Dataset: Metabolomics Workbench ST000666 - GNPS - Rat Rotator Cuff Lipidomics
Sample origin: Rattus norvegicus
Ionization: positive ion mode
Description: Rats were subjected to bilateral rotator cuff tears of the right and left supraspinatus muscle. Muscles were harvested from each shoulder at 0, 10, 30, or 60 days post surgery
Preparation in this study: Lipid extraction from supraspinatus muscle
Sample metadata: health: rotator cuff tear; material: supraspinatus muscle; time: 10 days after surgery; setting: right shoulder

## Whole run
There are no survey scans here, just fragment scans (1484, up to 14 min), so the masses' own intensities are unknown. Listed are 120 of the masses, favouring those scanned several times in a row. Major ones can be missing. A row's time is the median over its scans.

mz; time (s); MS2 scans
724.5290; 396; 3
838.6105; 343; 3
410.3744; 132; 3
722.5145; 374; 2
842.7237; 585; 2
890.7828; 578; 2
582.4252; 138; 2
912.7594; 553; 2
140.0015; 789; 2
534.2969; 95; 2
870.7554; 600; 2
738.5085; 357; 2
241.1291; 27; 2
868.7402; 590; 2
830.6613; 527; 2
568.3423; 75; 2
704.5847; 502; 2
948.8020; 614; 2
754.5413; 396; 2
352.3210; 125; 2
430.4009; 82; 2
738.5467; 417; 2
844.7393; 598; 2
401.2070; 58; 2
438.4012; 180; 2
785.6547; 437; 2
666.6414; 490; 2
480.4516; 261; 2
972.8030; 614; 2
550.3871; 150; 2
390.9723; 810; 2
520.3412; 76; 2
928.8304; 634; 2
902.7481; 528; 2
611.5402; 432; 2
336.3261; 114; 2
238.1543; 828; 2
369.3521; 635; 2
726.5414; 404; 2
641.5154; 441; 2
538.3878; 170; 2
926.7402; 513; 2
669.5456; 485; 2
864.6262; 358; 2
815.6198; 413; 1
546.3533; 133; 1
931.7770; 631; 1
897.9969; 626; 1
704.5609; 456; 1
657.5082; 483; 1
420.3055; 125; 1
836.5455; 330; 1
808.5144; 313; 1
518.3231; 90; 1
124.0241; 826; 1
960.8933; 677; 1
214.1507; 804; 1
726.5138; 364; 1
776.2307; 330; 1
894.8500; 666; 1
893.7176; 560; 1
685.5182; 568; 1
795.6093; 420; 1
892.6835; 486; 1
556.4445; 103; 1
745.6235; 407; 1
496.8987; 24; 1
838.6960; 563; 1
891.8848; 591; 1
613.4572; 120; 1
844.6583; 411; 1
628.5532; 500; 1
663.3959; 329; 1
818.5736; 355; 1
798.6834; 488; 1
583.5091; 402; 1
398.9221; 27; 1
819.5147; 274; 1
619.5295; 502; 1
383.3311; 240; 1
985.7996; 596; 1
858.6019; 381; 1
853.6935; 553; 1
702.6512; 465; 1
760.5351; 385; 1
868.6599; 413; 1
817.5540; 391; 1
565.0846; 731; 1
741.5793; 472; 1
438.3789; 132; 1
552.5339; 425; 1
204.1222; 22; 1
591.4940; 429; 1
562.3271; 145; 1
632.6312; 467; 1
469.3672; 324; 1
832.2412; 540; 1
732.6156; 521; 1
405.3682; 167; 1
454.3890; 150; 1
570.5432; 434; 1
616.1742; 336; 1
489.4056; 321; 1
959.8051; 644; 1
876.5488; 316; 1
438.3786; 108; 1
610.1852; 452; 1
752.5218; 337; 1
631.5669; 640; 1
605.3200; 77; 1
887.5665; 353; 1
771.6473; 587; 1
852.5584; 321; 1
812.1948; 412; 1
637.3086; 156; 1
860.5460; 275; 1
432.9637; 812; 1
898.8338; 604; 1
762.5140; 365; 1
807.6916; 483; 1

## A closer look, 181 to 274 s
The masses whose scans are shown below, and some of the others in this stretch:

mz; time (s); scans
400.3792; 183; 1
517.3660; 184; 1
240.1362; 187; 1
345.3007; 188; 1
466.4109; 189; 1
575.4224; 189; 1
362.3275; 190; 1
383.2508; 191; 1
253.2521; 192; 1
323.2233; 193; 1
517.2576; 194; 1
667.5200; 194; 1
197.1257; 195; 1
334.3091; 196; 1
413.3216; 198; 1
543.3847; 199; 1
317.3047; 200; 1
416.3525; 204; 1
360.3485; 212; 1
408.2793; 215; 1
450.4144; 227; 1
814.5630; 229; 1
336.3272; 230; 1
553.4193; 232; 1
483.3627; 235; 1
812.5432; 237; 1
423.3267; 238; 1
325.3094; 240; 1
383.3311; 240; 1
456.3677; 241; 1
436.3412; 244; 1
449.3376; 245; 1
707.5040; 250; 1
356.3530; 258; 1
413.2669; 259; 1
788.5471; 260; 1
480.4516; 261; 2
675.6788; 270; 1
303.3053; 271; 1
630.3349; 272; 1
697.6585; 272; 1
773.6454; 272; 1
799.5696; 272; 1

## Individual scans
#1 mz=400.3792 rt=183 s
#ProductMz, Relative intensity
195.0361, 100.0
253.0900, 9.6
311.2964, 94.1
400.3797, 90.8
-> Ion formula C24H50NO3+; adduct and structure open.

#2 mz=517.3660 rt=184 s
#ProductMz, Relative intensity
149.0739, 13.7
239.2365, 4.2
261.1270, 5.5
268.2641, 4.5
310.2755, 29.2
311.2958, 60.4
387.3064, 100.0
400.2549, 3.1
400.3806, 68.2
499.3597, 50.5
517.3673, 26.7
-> Likely formula C27H52N2O5S ([M+H]+, ion C27H53N2O5S+). Confidence 0.89. Likely class: Fatty Acyls.
Assigned peaks: 517.3673 precursor; 499.3597 C27H51N2O4S+ (H2O lost); 400.3806 C24H50NO3+; 387.3064 C21H43N2O2S+; 311.2958 C20H39O2+; 310.2755 C19H36NO2+; 268.2641 C17H34NO+; 239.2365 C16H31O+; 149.0739 C5H13N2OS+
Chance of each structure for C27H52N2O5S [M+H]+: CCCCCCCCCCCCCCCC(=O)SCCNC(=O)CCNC(=O)C(O)C(C)(C)CO (in silico), p=17%; not listed, p=83%

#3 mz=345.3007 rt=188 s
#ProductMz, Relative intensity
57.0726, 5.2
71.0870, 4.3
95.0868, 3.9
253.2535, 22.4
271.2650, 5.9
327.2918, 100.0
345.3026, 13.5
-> Ion formula C20H41O4+; adduct and structure open. Confidence 1.00.
Assigned peaks: 345.3026 precursor; 327.2918 C20H39O3+ (H2O lost); 271.2650 C17H35O2+ (C3H6O2 lost); 253.2535 C17H33O+ (C3H8O3 lost)

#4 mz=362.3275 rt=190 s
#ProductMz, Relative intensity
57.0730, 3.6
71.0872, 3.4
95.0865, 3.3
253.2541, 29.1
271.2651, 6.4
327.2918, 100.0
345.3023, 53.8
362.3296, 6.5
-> Likely the lipid MG 17:0 (C20H40O4, [M+NH4]+). Confidence 0.83.
Assigned peaks: 362.3296 precursor; 345.3023 C20H41O4+ (NH3 lost); 327.2918 C20H39O3+ (H2O + NH3 lost); 271.2651 C17H35O2+ (C3H9NO2 lost); 253.2541 C17H33O+

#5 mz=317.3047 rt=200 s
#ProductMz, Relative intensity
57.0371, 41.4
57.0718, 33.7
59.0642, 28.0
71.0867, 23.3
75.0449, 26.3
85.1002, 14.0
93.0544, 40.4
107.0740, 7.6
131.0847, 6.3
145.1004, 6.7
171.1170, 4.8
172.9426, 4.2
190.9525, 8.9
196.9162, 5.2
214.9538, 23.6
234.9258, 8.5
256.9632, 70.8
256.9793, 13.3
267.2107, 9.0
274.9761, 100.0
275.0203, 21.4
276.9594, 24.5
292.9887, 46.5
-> By mass alone: 93.0544 C3H9O3+, 75.0449 C3H7O2+. No formula scored well. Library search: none.

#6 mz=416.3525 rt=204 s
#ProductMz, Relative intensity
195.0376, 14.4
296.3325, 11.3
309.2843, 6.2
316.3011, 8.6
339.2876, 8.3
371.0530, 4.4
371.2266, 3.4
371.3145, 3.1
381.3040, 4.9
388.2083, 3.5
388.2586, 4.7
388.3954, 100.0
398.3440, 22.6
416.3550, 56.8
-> Tentative composition C27H46NO2+. Some main peaks are unassigned, so the spectrum may be mixed.

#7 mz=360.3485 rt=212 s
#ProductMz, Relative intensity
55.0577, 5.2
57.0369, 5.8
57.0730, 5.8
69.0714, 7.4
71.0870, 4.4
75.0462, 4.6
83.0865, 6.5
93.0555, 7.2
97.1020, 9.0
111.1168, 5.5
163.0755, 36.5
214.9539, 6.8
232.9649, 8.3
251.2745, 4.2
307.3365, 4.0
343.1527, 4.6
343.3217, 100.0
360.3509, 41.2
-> A weak lead: MG O-18:1, C21H42O3, [M+NH4]+. Confidence 0.65.
Assigned peaks: 360.3509 precursor; 343.3217 C21H43O3+ (NH3 lost); 251.2745 C18H35+; 111.1168 C8H15+; 97.1020 C7H13+; 93.0555 C3H9O3+; 83.0865 C6H11+

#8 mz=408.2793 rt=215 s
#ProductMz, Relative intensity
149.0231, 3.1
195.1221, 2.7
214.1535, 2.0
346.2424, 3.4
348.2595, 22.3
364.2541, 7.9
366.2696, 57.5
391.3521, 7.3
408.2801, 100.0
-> Precursor loses C2H2O to 366.2696, C2H4O2 to 348.2595. Formula candidates: C20H42NO5S+ 0.18. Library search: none.

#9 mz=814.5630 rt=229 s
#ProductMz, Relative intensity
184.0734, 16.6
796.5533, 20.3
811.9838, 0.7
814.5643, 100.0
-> Tentative composition C44H81NO10P+. Confidence 0.83. Likely class: Glycerophospholipids.
Assigned peaks: 814.5643 precursor; 796.5533 C44H79NO9P+ (H2O lost); 184.0734 C5H15NO4P+

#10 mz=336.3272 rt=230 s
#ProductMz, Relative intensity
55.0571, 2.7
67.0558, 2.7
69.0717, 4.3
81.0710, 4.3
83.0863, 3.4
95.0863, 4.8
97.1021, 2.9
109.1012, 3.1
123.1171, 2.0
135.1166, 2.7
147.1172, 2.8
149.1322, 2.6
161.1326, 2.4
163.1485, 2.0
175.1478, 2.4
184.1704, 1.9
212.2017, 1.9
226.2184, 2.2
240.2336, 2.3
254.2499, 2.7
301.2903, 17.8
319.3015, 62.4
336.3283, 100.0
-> Ion formula C22H42NO+; adduct and structure open. Confidence 0.99.
Assigned peaks: 336.3283 precursor; 319.3015 C22H39O+ (NH3 lost); 301.2903 C22H37+ (H2O + NH3 lost); 254.2499 C16H32NO+ (C6H10 lost); 149.1322 C11H17+; 147.1172 C11H15+; 135.1166 C10H15+; 109.1012 C8H13+; 97.1021 C7H13+; 95.0863 C7H11+; 83.0863 C6H11+; 81.0710 C6H9+

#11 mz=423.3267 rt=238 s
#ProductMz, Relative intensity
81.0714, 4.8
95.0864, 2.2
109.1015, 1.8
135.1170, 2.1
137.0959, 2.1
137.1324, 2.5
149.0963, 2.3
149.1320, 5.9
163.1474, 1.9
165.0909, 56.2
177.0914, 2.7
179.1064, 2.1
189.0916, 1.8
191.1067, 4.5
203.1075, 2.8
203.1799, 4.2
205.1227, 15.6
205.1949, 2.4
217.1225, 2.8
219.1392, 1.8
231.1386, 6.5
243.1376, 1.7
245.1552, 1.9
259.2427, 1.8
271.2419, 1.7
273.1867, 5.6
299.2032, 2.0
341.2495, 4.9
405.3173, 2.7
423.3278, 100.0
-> Tentative composition C29H43O2+. Confidence 0.90. Likely class: Prenol lipids.
Assigned peaks: 423.3278 precursor; 405.3173 C29H41O+ (H2O lost); 341.2495 C23H33O2+ (C6H10 lost); 273.1867 C18H25O2+; 231.1386 C15H19O2+; 217.1225 C14H17O2+; 205.1949 C15H25+; 205.1227 C13H17O2+; 203.1799 C15H23+; 203.1075 C13H15O2+; 191.1067 C12H15O2+; 177.0914 C11H13O2+; 165.0909 C10H13O2+; 149.1320 C11H17+; 149.0963 C10H13O+; 137.1324 C10H17+

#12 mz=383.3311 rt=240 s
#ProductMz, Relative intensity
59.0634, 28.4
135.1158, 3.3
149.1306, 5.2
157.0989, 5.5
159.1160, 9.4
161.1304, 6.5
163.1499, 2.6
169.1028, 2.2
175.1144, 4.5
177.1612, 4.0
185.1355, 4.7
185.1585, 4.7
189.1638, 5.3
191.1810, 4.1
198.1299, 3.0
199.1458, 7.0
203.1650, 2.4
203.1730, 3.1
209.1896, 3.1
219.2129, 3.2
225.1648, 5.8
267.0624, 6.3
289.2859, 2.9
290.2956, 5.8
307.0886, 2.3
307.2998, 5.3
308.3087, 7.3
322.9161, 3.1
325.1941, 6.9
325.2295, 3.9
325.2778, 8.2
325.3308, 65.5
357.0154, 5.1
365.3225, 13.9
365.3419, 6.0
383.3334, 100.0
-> Tentative composition C27H43O+.

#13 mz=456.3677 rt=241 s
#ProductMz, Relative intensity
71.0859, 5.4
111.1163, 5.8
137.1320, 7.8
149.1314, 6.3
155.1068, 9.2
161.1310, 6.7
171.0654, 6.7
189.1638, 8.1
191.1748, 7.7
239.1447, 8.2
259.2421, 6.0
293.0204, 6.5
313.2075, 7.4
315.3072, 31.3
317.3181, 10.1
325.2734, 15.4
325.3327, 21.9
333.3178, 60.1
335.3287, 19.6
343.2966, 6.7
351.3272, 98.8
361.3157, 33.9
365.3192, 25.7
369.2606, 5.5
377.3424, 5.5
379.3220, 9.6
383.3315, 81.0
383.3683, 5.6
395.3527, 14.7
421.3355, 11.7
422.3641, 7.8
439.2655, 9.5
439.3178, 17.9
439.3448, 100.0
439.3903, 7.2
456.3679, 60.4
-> Likely formula C26H46O5 ([M+NH4]+, ion C26H50NO5+). Confidence 0.92.
Assigned peaks: 456.3679 precursor; 439.3448 C26H47O5+ (NH3 lost); 395.3527 C25H47O3+ (CH3NO2 lost); 379.3220 C24H43O3+ (C2H7NO2 lost); 377.3424 C25H45O2+ (CH5NO3 lost); 351.3272 C23H43O2+; 333.3178 C23H41O+; 325.2734 C20H37O3+; 315.3072 C23H39+; 239.1447 C17H19O+; 189.1638 C14H21+; 171.0654 C8H11O4+; 155.1068 C9H15O2+; 137.1320 C10H17+; 111.1163 C8H15+; 71.0859 C5H11+
Chance of each structure for C26H46O5 [M+NH4]+: CCCCCCCCCCCCCCCCCC=C1CC(CO)(COC(C)=O)OC1=O, p=46%; not listed, p=54%

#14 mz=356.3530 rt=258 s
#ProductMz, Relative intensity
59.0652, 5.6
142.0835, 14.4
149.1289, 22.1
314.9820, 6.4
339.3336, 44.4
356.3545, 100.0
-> Ion formula C22H46NO2+; adduct and structure open.

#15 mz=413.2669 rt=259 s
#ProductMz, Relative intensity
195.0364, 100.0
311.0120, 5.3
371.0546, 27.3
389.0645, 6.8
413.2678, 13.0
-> Formula candidates: C19H42O7P+ 0.18. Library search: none.

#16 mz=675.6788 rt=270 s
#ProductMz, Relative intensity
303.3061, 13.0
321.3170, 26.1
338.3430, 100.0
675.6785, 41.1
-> Ion formula C44H87N2O2+; adduct and structure open. Confidence 0.98. Likely class: Fatty Acyls.
Assigned peaks: 675.6785 precursor; 338.3430 C22H44NO+; 321.3170 C22H41O+; 303.3061 C22H39+

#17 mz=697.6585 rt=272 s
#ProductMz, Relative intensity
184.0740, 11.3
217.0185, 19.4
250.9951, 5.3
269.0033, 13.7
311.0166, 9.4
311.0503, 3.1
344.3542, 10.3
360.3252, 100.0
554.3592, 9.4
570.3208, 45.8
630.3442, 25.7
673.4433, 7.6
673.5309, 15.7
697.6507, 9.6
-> Ion formula C44H86N2NaO2+; adduct and structure open. This ion alone may not settle the call. Confidence 0.96.
Assigned peaks: 360.3252 C22H43NNaO+; 344.3542 C21H46NO2+

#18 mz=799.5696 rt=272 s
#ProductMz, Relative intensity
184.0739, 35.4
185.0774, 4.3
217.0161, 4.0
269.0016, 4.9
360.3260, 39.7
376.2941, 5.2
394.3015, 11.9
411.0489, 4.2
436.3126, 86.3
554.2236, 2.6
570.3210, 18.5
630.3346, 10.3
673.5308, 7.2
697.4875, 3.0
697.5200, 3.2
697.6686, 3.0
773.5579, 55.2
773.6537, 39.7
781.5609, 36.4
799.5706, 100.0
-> A weak lead: PC 36:4;O, C44H80NO9P, [M+H]+. The selected precursor is its M+1 isotope peak. Confidence 0.55.

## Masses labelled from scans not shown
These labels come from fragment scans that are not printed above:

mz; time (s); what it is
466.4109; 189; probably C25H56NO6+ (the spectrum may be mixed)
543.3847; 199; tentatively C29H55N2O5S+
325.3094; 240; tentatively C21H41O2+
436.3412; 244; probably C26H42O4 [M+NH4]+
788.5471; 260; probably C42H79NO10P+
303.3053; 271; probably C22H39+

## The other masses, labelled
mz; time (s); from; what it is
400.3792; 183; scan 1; probably C24H50NO3+
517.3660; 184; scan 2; probably C27H52N2O5S [M+H]+
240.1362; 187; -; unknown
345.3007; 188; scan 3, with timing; probably [M+H]+ of the molecule that gives 362.3275 (likely MG 17:0)
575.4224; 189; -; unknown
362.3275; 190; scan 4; likely MG 17:0, C20H40O4 [M+NH4]+
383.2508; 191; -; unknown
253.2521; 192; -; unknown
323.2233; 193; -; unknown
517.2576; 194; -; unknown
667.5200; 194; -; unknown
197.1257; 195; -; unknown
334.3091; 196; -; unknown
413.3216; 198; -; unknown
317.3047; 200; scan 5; unknown
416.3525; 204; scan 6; tentatively C27H46NO2+ (the spectrum may be mixed)
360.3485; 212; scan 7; tentatively MG O-18:1, C21H42O3 [M+NH4]+
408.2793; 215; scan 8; unknown
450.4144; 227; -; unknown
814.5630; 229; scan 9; tentatively C44H81NO10P+
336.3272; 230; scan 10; C22H42NO+
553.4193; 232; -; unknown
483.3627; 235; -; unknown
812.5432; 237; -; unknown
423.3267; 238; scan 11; tentatively C29H43O2+
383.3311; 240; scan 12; tentatively C27H43O+
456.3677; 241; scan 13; probably C26H46O5 [M+NH4]+
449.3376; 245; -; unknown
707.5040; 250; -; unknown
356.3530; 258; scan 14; probably C22H46NO2+
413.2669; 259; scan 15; unknown
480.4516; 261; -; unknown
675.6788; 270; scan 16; C44H87N2O2+
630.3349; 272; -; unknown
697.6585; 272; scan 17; probably C44H86N2NaO2+
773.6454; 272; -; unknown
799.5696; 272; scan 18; perhaps an isotope peak of C44H81NO9P+

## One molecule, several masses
- At 190 s, 2 masses probably come from one molecule, likely MG 17:0 (C20H40O4): 362.3275 [M+NH4]+ and 345.3007 [M+H]+.